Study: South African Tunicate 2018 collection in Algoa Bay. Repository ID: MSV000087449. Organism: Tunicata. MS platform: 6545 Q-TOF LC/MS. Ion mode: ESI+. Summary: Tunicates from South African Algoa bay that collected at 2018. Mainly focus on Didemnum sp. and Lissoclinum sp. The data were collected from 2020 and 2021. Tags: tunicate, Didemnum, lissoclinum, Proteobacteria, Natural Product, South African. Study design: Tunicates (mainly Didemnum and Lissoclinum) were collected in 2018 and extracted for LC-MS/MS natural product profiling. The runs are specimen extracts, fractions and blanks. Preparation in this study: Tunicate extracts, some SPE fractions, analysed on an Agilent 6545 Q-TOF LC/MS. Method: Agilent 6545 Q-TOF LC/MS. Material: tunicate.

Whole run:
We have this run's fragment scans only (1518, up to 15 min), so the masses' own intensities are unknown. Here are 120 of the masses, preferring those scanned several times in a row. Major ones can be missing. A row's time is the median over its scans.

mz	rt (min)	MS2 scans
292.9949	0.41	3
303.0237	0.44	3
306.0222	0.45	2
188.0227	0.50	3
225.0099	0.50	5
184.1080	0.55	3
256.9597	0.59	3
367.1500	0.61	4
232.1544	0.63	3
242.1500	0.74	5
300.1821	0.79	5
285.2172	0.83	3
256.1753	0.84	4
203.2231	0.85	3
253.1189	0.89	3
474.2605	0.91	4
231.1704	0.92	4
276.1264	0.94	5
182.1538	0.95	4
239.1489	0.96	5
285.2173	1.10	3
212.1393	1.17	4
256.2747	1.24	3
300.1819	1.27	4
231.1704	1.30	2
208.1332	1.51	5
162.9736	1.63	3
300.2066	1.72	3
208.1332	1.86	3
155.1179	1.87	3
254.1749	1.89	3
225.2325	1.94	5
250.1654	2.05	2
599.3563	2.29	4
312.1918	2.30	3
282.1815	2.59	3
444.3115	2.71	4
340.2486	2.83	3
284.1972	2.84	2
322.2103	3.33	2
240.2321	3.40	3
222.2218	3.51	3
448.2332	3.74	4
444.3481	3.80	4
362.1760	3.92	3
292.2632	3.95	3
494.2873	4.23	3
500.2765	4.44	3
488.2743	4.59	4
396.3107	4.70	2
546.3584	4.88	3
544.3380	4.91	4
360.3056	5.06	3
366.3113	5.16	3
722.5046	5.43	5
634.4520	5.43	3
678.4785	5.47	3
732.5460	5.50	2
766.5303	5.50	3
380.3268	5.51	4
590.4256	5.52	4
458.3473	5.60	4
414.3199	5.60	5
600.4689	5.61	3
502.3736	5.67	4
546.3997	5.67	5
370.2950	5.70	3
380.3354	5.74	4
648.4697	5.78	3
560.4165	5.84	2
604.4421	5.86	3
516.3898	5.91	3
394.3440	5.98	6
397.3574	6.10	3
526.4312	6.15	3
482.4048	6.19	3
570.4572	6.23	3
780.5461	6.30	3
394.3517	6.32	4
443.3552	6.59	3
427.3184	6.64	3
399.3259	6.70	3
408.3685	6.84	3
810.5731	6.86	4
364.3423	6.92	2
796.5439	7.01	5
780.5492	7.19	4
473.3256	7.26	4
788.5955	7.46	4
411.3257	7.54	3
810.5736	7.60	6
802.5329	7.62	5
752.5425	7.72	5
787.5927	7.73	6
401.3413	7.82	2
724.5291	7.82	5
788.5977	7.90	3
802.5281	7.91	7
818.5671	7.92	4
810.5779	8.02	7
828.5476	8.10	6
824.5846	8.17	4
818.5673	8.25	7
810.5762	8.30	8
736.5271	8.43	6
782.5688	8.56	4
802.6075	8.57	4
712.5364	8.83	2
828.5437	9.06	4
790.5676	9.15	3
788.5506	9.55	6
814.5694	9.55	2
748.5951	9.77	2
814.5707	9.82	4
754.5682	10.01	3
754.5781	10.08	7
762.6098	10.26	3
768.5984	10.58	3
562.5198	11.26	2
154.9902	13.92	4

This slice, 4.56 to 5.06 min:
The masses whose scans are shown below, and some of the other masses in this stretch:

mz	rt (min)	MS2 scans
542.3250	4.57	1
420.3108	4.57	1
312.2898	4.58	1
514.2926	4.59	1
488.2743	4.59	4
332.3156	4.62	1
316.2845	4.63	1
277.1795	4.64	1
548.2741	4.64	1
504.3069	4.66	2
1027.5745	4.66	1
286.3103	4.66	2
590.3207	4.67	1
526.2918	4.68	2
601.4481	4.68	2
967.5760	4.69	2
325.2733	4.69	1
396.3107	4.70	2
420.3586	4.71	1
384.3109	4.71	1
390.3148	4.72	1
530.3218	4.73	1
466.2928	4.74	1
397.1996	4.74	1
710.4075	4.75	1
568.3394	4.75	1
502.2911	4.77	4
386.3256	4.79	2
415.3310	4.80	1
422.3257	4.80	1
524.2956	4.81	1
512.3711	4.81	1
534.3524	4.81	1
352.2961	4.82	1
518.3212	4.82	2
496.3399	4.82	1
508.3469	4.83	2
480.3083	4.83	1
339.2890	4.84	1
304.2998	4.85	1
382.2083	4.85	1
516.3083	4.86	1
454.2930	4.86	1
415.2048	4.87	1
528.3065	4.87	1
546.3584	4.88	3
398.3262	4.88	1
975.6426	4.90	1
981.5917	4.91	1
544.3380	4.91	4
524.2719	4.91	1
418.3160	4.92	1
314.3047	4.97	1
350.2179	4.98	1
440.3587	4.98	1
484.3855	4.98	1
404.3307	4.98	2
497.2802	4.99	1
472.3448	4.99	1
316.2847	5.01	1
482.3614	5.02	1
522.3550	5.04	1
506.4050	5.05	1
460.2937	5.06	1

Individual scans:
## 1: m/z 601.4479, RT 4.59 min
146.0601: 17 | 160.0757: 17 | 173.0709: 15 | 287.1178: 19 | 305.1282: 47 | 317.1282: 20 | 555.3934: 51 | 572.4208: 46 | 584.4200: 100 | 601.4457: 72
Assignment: Tentative composition C38H57N4O2+. (p = 0.51).
Fragment ions: 146.0601 = C9H8NO+; 160.0757 = C10H10NO+; 173.0709 = C10H9N2O+; 287.1178 = C19H15N2O+; 305.1282 = C19H17N2O2+; 317.1282 = C20H17N2O2+; 555.3934 = C37H51N2O2+ loss of CH6N2; 572.4208 = C37H54N3O2+ loss of CH3N; 584.4200 = C38H54N3O2+ loss of NH3; 601.4457 = C38H57N4O2+ precursor

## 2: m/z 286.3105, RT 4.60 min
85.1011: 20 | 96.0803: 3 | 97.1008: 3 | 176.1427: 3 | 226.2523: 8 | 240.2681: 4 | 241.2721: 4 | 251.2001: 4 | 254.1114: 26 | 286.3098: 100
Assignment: Ion formula C18H40NO+; adduct and structure open.

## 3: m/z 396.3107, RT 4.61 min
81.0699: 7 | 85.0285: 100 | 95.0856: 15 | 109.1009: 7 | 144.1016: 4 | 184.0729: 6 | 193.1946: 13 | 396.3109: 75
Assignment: Ion formula C23H42NO4+; adduct and structure open. (p = 1.00). Likely class: Fatty Acyls.
Fragment ions: 81.0699 = C6H9+; 85.0285 = C4H5O2+; 95.0856 = C7H11+; 109.1009 = C8H13+; 144.1016 = C7H14NO2+; 193.1946 = C14H25+; 396.3109 = C23H42NO4+ precursor

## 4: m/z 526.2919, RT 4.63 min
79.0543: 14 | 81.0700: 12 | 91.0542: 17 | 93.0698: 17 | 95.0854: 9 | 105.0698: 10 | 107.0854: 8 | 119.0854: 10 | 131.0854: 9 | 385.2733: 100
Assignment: LPE 22:6, C27H44NO7P, [M+H]+; lysophosphatidylethanolamine by its class-specific fragments.
Fragment ions: 79.0543 = C6H7+; 81.0700 = C6H9+; 91.0542 = C7H7+; 93.0698 = C7H9+; 95.0854 = C7H11+; 105.0698 = C8H9+; 107.0854 = C8H11+; 119.0854 = C9H11+; 131.0854 = C10H11+; 385.2733 = C25H37O3+ loss of C2H8NO4P

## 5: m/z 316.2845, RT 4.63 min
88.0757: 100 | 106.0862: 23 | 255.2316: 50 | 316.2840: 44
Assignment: [M+H]+ of C18H37NO3; probably N,N-bis(2-hydroxyethyl)tetradecanamide, CCCCCCCCCCCCCC(=O)N(CCO)CCO or a near isomer. (p = 0.71). Likely class: Fatty Acyls.
Fragment ions: 88.0757 = C4H10NO+; 106.0862 = C4H12NO2+; 255.2316 = C16H31O2+ loss of C2H7NO; 316.2840 = C18H38NO3+ precursor

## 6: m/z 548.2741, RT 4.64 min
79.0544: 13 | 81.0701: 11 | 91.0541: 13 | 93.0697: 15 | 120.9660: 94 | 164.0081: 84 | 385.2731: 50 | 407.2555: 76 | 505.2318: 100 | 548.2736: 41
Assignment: Comes out with scan 4, and the two masses fit one molecule, C27H44NO7P, as [M+H]+ there and [M+Na]+ here. The ion is then C27H44NNaO7P+.
Fragment ions: 79.0544 = C6H7+; 81.0701 = C6H9+; 91.0541 = C7H7+; 93.0697 = C7H9+; 164.0081 = C2H8NNaO4P+; 385.2731 = C25H37O3+ loss of C2H7NNaO4P; 505.2318 = C25H39NaO7P+ loss of C2H5N; 548.2736 = C27H44NNaO7P+ precursor

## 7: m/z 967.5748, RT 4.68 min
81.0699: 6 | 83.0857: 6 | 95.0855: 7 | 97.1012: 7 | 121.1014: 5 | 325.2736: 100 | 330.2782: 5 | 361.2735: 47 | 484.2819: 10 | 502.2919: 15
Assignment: Fragments with one fitting formula: 121.1014 C9H13+, 97.1012 C7H13+, 95.0855 C7H11+, 83.0857 C6H11+, 81.0699 C6H9+.

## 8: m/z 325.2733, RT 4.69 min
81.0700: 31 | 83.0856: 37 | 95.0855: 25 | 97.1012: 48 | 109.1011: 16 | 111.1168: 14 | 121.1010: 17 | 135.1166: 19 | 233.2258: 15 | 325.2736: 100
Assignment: Ion formula C20H37O3+; adduct and structure open. (p = 0.99).
Fragment ions: 81.0700 = C6H9+; 83.0856 = C6H11+; 95.0855 = C7H11+; 97.1012 = C7H13+; 109.1011 = C8H13+; 111.1168 = C8H15+; 121.1010 = C9H13+; 135.1166 = C10H15+ loss of C10H22O3; 233.2258 = C17H29+ loss of C3H8O3; 325.2736 = C20H37O3+ precursor

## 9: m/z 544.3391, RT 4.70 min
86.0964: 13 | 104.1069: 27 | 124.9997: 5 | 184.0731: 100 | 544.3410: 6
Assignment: Level 3: LPC 20:4 | C28H50NO7P | [M+H]+.
Fragment ions: 86.0964 = C5H12N+; 104.1069 = C5H14NO+; 124.9997 = C2H6O4P+; 184.0731 = C5H15NO4P+; 544.3410 = C28H51NO7P+ precursor

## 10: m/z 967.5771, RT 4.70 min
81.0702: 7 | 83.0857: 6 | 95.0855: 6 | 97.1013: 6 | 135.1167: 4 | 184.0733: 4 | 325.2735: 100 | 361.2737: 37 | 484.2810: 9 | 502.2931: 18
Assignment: Fragments with one fitting formula: 97.1013 C7H13+, 95.0855 C7H11+, 83.0857 C6H11+, 81.0702 C6H9+.

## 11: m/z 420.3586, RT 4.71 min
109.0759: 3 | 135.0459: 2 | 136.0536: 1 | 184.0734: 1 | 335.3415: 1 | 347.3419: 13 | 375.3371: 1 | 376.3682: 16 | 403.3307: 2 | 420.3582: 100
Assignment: Tentative composition C25H46N3O2+. (p = 0.89).
Fragment ions: 109.0759 = C6H9N2+; 335.3415 = C22H43N2+ loss of C3H3NO2; 347.3419 = C23H43N2+ loss of C2H3NO2; 375.3371 = C24H43N2O+ loss of CH3NO; 376.3682 = C24H46N3+ loss of CO2; 403.3307 = C25H43N2O2+ loss of NH3; 420.3582 = C25H46N3O2+ precursor

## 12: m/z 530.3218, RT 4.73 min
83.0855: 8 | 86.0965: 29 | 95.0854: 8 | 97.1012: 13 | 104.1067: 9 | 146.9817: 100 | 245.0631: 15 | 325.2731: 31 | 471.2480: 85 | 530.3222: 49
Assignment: Likely the lipid LPC 17:1 (C25H50NO7P, [M+Na]+). (p = 0.89).
Fragment ions: 83.0855 = C6H11+; 86.0965 = C5H12N+; 95.0854 = C7H11+; 97.1012 = C7H13+; 104.1067 = C5H14NO+; 146.9817 = C2H5NaO4P+; 325.2731 = C20H37O3+; 471.2480 = C22H41NaO7P+ loss of C3H9N; 530.3222 = C25H50NNaO7P+ precursor

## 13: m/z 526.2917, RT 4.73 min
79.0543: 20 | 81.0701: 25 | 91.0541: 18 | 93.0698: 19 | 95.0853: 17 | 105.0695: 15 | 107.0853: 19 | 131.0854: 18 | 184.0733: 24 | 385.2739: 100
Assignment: Ion formula C27H45NO7P+; adduct and structure open. (p = 0.99). Likely class: Glycerophospholipids.
Fragment ions: 79.0543 = C6H7+; 81.0701 = C6H9+; 91.0541 = C7H7+; 93.0698 = C7H9+; 95.0853 = C7H11+; 105.0695 = C8H9+; 107.0853 = C8H11+; 131.0854 = C10H11+; 184.0733 = C5H15NO4P+; 385.2739 = C25H37O3+ loss of C2H8NO4P

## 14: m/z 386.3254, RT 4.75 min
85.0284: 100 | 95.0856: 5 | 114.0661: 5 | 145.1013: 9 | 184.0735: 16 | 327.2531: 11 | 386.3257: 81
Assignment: [M+H]+ of CAR 15:0, C22H43NO4 (rule-based lipid annotation).
Fragment ions: 85.0284 = C4H5O2+; 95.0856 = C7H11+; 145.1013 = C11H13+; 327.2531 = C19H35O4+ loss of C3H9N; 386.3257 = C22H44NO4+ precursor

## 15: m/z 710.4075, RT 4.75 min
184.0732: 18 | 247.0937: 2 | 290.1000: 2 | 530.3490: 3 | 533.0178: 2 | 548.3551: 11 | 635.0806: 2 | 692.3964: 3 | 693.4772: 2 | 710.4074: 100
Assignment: Losses from the precursor: H2O to 692.3964, C6H10O5 to 548.3551.

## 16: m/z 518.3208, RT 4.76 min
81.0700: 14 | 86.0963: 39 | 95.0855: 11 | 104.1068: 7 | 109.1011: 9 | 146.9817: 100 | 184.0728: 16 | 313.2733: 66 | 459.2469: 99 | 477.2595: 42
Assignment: A weak lead: LPC 16:0, C24H50NO7P, [M+Na]+. (p = 0.69).
Fragment ions: 81.0700 = C6H9+; 86.0963 = C5H12N+; 95.0855 = C7H11+; 104.1068 = C5H14NO+; 109.1011 = C8H13+; 146.9817 = C2H5NaO4P+; 313.2733 = C19H37O3+; 459.2469 = C21H41NaO7P+ loss of C3H9N

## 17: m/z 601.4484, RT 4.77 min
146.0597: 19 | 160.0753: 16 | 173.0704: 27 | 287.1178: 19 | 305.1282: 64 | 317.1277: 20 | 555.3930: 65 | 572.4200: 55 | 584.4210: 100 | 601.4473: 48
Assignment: Tentative composition C38H57N4O2+. (p = 0.51).
Fragment ions: 146.0597 = C9H8NO+; 160.0753 = C10H10NO+; 173.0704 = C10H9N2O+; 287.1178 = C19H15N2O+; 305.1282 = C19H17N2O2+; 317.1277 = C20H17N2O2+; 555.3930 = C37H51N2O2+ loss of CH6N2; 572.4200 = C37H54N3O2+ loss of CH3N; 584.4210 = C38H54N3O2+ loss of NH3; 601.4473 = C38H57N4O2+ precursor

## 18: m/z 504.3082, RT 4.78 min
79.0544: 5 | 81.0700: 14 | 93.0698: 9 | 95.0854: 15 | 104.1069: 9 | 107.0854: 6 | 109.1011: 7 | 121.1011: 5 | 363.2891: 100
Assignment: lysophosphatidylethanolamine; LPE 20:3; C25H46NO7P; [M+H]+.
Fragment ions: 79.0544 = C6H7+; 81.0700 = C6H9+; 93.0698 = C7H9+; 95.0854 = C7H11+; 107.0854 = C8H11+; 109.1011 = C8H13+; 121.1011 = C9H13+; 363.2891 = C23H39O3+ loss of C2H8NO4P

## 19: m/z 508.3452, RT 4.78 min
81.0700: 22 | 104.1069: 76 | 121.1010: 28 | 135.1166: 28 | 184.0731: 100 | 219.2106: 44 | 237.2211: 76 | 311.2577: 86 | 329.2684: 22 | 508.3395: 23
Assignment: Tentative formulas, best first: C29H50NO4S+, score 0.65. Top candidate: [M+H]+ of C29H49NO4S. Under C29H50NO4S+: fragment formulas: 329.2684 C19H37O4+, 311.2577 C19H35O3+, 237.2211 C16H29O+, 219.2106 C16H27+, 135.1166 C10H15+, 121.1010 C9H13+, 104.1069 C5H14NO+, 81.0700 C6H9+.

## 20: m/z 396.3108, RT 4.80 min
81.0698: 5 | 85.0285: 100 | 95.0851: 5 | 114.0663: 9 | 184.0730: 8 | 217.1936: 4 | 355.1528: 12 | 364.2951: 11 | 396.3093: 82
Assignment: Ion formula C23H42NO4+; adduct and structure open. (p = 1.00).
Fragment ions: 81.0698 = C6H9+; 85.0285 = C4H5O2+; 95.0851 = C7H11+; 396.3093 = C23H42NO4+ precursor

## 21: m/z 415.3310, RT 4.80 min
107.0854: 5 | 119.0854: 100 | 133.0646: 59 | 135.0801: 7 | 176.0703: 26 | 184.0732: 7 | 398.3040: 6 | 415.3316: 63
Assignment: Best formula C26H42N2O2 as [M+H]+; not identified further.
Fragment ions: 107.0854 = C8H11+; 119.0854 = C9H11+; 133.0646 = C9H9O+; 135.0801 = C9H11O+; 176.0703 = C10H10NO2+; 398.3040 = C26H40NO2+ loss of NH3; 415.3316 = C26H43N2O2+ precursor

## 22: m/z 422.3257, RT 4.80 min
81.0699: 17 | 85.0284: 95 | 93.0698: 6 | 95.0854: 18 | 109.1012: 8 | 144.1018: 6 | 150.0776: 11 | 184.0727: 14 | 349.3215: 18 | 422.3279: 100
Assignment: Ion formula C25H44NO4+; adduct and structure open. (p = 1.00). Likely class: Fatty Acyls.
Fragment ions: 81.0699 = C6H9+; 85.0284 = C4H5O2+; 93.0698 = C7H9+; 95.0854 = C7H11+; 109.1012 = C8H13+; 144.1018 = C7H14NO2+; 422.3279 = C25H44NO4+ precursor

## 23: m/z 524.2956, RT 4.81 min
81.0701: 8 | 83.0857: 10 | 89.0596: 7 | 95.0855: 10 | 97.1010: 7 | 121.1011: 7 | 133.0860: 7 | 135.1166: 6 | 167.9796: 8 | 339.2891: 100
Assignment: Ion formula C24H47NO9P+; adduct and structure open. (p = 1.00). Likely class: Glycerophospholipids.
Fragment ions: 81.0701 = C6H9+; 83.0857 = C6H11+; 89.0596 = C4H9O2+; 95.0855 = C7H11+; 97.1010 = C7H13+; 121.1011 = C9H13+; 133.0860 = C6H13O3+; 135.1166 = C10H15+; 339.2891 = C21H39O3+ loss of C3H8NO6P

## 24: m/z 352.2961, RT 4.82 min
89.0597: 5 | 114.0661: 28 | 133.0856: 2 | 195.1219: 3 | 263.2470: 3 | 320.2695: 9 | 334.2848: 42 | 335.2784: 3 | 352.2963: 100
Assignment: Likely formula C20H37N3O2 ([M+H]+, ion C20H38N3O2+). (p = 0.78).
Fragment ions: 114.0661 = C4H8N3O+; 263.2470 = C17H31N2+ loss of C3H7NO2; 320.2695 = C19H34N3O+ loss of CH4O; 334.2848 = C20H36N3O+ loss of H2O; 352.2963 = C20H38N3O2+ precursor

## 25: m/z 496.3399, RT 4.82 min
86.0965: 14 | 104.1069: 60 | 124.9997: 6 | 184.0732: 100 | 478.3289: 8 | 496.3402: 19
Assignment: Elutes with scan 16, and the two masses fit one molecule, C24H50NO7P, as [M+Na]+ there and [M+H]+ here. Fragments are those of a lysophosphatidylcholine. Mass fits LPC 16:0, C24H50NO7P, as [M+H]+.
Fragment ions: 86.0965 = C5H12N+; 104.1069 = C5H14NO+; 124.9997 = C2H6O4P+; 184.0732 = C5H15NO4P+; 478.3289 = C24H49NO6P+ loss of H2O; 496.3402 = C24H51NO7P+ precursor

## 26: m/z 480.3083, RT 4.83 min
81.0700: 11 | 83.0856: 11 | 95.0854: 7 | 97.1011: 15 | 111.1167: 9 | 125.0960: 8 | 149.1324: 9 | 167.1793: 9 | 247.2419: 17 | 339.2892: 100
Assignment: LPE 18:1, C23H46NO7P, [M+H]+; lysophosphatidylethanolamine by its class-specific fragments. The chain is known only by its carbons and double bonds.
Fragment ions: 81.0700 = C6H9+; 83.0856 = C6H11+; 95.0854 = C7H11+; 97.1011 = C7H13+; 111.1167 = C8H15+; 125.0960 = C8H13O+; 149.1324 = C11H17+; 167.1793 = C12H23+; 247.2419 = C18H31+; 339.2892 = C21H39O3+ loss of C2H8NO4P

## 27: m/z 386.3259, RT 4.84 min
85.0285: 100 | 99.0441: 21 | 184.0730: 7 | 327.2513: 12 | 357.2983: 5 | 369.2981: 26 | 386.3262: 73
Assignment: [M+H]+ of CAR 15:0, C22H43NO4 (rule-based lipid annotation). Branching and the place of the chain on the backbone are not determined.
Fragment ions: 85.0285 = C4H5O2+; 99.0441 = C5H7O2+; 327.2513 = C19H35O4+ loss of C3H9N; 357.2983 = C21H41O4+ loss of CH3N; 369.2981 = C22H41O4+ loss of NH3; 386.3262 = C22H44NO4+ precursor

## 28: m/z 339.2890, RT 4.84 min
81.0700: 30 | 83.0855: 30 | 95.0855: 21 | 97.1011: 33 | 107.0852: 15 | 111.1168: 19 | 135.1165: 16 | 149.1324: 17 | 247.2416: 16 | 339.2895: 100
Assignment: Ion formula C21H39O3+; adduct and structure open. (p = 1.00). Likely class: Glycerolipids.
Fragment ions: 81.0700 = C6H9+; 83.0855 = C6H11+; 95.0855 = C7H11+; 97.1011 = C7H13+; 107.0852 = C8H11+; 111.1168 = C8H15+; 135.1165 = C10H15+; 149.1324 = C11H17+ loss of C10H22O3; 247.2416 = C18H31+ loss of C3H8O3; 339.2895 = C21H39O3+ precursor

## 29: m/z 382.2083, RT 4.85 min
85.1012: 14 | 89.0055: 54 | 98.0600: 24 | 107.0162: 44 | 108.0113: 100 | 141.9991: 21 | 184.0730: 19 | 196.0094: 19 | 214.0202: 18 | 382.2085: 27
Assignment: Fragments with one fitting formula: 98.0600 C5H8NO+, 85.1012 C6H13+. Tentative formulas, best first: C17H36NO4S2+, score 0.16.

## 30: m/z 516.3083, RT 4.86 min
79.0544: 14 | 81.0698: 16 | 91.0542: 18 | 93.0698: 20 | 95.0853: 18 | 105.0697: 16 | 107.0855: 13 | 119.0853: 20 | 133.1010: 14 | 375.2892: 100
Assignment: Ion formula C26H47NO7P+; adduct and structure open. (p = 0.99). Likely class: Glycerophospholipids.
Fragment ions: 79.0544 = C6H7+; 81.0698 = C6H9+; 91.0542 = C7H7+; 93.0698 = C7H9+; 95.0853 = C7H11+; 105.0697 = C8H9+; 107.0855 = C8H11+; 119.0853 = C9H11+; 133.1010 = C10H13+; 375.2892 = C24H39O3+ loss of C2H8NO4P

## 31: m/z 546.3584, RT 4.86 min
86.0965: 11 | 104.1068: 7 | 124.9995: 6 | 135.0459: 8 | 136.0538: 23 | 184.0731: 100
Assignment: Fragments are those of a lysophosphatidylcholine. Mass fits LPC 20:3, C28H52NO7P, as [M+H]+.
Fragment ions: 86.0965 = C5H12N+; 104.1068 = C5H14NO+; 124.9995 = C2H6O4P+; 184.0731 = C5H15NO4P+

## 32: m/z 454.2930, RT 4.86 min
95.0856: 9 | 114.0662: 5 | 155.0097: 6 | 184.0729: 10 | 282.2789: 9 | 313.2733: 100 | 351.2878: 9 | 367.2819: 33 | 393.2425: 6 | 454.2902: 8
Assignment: Ion formula C21H45NO7P+; adduct and structure open. (p = 1.00). Likely class: Glycerophospholipids.
Fragment ions: 95.0856 = C7H11+; 155.0097 = C3H8O5P+; 184.0729 = C5H15NO4P+; 282.2789 = C18H36NO+ loss of C3H9O6P; 313.2733 = C19H37O3+ loss of C2H8NO4P; 454.2902 = C21H45NO7P+ precursor

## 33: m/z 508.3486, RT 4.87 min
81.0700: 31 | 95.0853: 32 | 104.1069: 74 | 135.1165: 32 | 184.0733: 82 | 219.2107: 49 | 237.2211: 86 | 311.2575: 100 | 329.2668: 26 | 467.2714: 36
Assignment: Fragments with one fitting formula: 135.1165 C10H15+, 104.1069 C5H14NO+, 95.0853 C7H11+, 81.0700 C6H9+. Commonly read as 104.1069 (choline), though other structures fit.

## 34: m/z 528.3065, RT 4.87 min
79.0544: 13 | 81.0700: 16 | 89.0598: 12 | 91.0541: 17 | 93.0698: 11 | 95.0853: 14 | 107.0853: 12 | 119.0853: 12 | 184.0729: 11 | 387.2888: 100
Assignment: Ion formula C27H47NO7P+; adduct and structure open. (p = 0.99).
Fragment ions: 79.0544 = C6H7+; 81.0700 = C6H9+; 91.0541 = C7H7+; 93.0698 = C7H9+; 95.0853 = C7H11+; 107.0853 = C8H11+; 119.0853 = C9H11+; 184.0729 = C5H15NO4P+; 387.2888 = C25H39O3+ loss of C2H8NO4P

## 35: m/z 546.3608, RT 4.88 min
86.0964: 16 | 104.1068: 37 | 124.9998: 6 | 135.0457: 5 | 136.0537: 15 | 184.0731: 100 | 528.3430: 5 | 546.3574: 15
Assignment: Fragments with one fitting formula: 104.1068 C5H14NO+, 86.0964 C5H12N+. Commonly read as 104.1068 (choline), though other structures fit.

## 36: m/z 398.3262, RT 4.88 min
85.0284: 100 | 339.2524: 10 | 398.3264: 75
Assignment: Likely formula C23H44NO4 ([M]+, ion C23H44NO4+). (p = 1.00). Likely class: Fatty Acyls.
Fragment ions: 85.0284 = C4H5O2+; 339.2524 = C20H35O4+ loss of C3H9N; 398.3264 = C23H44NO4+ precursor

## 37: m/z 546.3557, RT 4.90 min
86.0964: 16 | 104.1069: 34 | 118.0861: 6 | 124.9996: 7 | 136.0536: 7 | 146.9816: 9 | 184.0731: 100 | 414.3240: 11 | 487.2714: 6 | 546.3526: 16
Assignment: A weak lead: LPC 20:3, C28H52NO7P, [M+H]+. (p = 0.69).
Fragment ions: 86.0964 = C5H12N+; 104.1069 = C5H14NO+; 118.0861 = C5H12NO2+; 124.9996 = C2H6O4P+; 184.0731 = C5H15NO4P+; 546.3526 = C28H53NO7P+ precursor

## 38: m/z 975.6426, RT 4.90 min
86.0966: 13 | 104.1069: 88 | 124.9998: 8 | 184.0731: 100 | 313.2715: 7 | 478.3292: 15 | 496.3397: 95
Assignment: Fragments with one fitting formula: 104.1069 C5H14NO+, 86.0966 C5H12N+. Commonly read as 104.1069 (choline), though other structures fit.

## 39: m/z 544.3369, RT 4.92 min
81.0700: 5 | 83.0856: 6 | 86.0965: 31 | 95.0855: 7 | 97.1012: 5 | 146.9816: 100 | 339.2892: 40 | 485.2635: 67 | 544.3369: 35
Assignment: Likely the lipid LPC 18:1 (C26H52NO7P, [M+Na]+). (p = 0.89).
Fragment ions: 81.0700 = C6H9+; 83.0856 = C6H11+; 86.0965 = C5H12N+; 95.0855 = C7H11+; 97.1012 = C7H13+; 146.9816 = C2H5NaO4P+; 339.2892 = C21H39O3+; 485.2635 = C23H43NaO7P+ loss of C3H9N; 544.3369 = C26H52NNaO7P+ precursor

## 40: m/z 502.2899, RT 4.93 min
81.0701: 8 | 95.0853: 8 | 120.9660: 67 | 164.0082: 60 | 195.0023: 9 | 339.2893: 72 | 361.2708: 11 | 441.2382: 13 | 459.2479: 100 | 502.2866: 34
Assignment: Appears at about the same time as scan 26, and together they fit one molecule, C23H46NO7P, as [M+H]+ there and [M+Na]+ here. That would make the ion C23H46NNaO7P+.
Fragment ions: 81.0701 = C6H9+; 95.0853 = C7H11+; 164.0082 = C2H8NNaO4P+; 195.0023 = C3H9NaO6P+; 339.2893 = C21H39O3+ loss of C2H7NNaO4P; 361.2708 = C21H38NaO3+ loss of C2H8NO4P; 441.2382 = C21H39NaO6P+ loss of C2H7NO; 459.2479 = C21H41NaO7P+ loss of C2H5N; 502.2866 = C23H46NNaO7P+ precursor

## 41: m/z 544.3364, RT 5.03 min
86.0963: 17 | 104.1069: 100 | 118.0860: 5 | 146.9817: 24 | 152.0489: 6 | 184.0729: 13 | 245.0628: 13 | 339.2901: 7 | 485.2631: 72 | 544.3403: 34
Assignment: [M+Na]+ of C26H52NO7P. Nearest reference: LPC 18:1; the fit is partial. Class: lysophosphatidylcholine.
Fragment ions: 86.0963 = C5H12N+; 104.1069 = C5H14NO+; 146.9817 = C2H5NaO4P+; 339.2901 = C21H39O3+; 485.2631 = C23H43NaO7P+ loss of C3H9N; 544.3403 = C26H52NNaO7P+ precursor

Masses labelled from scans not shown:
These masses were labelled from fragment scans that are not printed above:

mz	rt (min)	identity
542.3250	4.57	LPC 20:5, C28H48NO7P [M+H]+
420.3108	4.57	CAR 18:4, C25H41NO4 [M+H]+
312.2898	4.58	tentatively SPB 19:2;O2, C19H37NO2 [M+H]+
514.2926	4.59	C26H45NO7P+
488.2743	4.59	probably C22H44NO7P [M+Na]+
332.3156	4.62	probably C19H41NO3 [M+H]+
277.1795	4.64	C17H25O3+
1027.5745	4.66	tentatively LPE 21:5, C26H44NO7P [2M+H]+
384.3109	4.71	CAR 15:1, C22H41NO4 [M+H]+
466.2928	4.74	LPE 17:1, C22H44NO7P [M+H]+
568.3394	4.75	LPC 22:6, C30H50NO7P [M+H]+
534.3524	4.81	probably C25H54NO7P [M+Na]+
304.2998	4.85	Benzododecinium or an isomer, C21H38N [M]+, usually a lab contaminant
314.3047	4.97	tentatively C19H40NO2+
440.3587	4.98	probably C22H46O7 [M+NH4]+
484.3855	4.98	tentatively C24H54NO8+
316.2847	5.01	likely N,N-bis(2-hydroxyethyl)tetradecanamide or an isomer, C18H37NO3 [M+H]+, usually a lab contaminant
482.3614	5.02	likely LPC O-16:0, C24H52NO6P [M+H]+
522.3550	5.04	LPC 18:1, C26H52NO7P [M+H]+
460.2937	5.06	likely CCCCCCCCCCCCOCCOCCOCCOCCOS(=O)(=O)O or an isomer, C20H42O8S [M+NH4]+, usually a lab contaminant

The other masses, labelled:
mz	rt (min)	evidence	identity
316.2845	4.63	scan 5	likely N,N-bis(2-hydroxyethyl)tetradecanamide or an isomer, C18H37NO3 [M+H]+, usually a lab contaminant
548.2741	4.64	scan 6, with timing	probably [M+Na]+ of the molecule that gives 526.2918 (LPE 22:6)
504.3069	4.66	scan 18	LPE 20:3, C25H46NO7P [M+H]+
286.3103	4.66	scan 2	probably C18H40NO+
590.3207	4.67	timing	probably [M+Na]+ of the molecule that gives 568.3394 (LPC 22:6)
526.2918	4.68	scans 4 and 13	LPE 22:6, C27H44NO7P [M+H]+
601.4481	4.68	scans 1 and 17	tentatively C38H57N4O2+
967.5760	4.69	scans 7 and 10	unassigned
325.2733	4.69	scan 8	C20H37O3+
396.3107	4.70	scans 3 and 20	C23H42NO4+
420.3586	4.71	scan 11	tentatively C25H46N3O2+
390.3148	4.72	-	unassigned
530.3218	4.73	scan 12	likely LPC 17:1, C25H50NO7P [M+Na]+
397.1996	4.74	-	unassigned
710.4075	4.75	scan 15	unassigned
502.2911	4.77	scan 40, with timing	probably [M+Na]+ of the molecule that gives 480.3083 (LPE 18:1)
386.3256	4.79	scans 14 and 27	CAR 15:0, C22H43NO4 [M+H]+
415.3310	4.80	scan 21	probably C26H42N2O2 [M+H]+
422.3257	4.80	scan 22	C25H44NO4+
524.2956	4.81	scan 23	C24H47NO9P+
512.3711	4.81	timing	probably [M+H]+ of the molecule that gives 534.3524 (C25H54NO7P)
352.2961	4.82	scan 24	probably C20H37N3O2 [M+H]+
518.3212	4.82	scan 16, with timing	probably [M+Na]+ of the molecule that gives 496.3399 (LPC 16:0)
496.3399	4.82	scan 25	LPC 16:0, C24H50NO7P [M+H]+
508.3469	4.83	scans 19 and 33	unassigned
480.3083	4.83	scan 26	LPE 18:1, C23H46NO7P [M+H]+
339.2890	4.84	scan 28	C21H39O3+
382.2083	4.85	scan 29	unassigned
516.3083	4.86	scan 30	C26H47NO7P+
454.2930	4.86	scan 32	C21H45NO7P+
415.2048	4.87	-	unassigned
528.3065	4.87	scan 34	C27H47NO7P+
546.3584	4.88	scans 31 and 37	LPC 20:3, C28H52NO7P [M+H]+
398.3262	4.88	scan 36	probably C23H44NO4 [M]+
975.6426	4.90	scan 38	unassigned
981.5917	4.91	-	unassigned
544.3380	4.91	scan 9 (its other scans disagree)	LPC 20:4, C28H50NO7P [M+H]+
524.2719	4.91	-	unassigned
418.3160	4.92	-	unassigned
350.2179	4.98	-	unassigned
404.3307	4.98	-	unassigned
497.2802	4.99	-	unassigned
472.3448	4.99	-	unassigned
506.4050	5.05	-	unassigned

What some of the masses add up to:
- At 4.68 min, 2 masses probably come from one molecule, LPE 22:6 (C27H44NO7P): 526.2918 [M+H]+ and 548.2741 [M+Na]+.
- At 4.75 min, 2 masses probably come from one molecule, LPC 22:6 (C30H50NO7P): 568.3394 [M+H]+ and 590.3207 [M+Na]+.
- At 4.81 min, 2 masses probably come from one molecule, C25H54NO7P: 534.3524 [M+Na]+ and 512.3711 [M+H]+.
- At 4.82 min, 2 masses probably come from one molecule, LPC 16:0 (C24H50NO7P): 496.3399 [M+H]+ and 518.3212 [M+Na]+.
- At 4.83 min, 2 masses probably come from one molecule, LPE 18:1 (C23H46NO7P): 480.3083 [M+H]+ and 502.2911 [M+Na]+.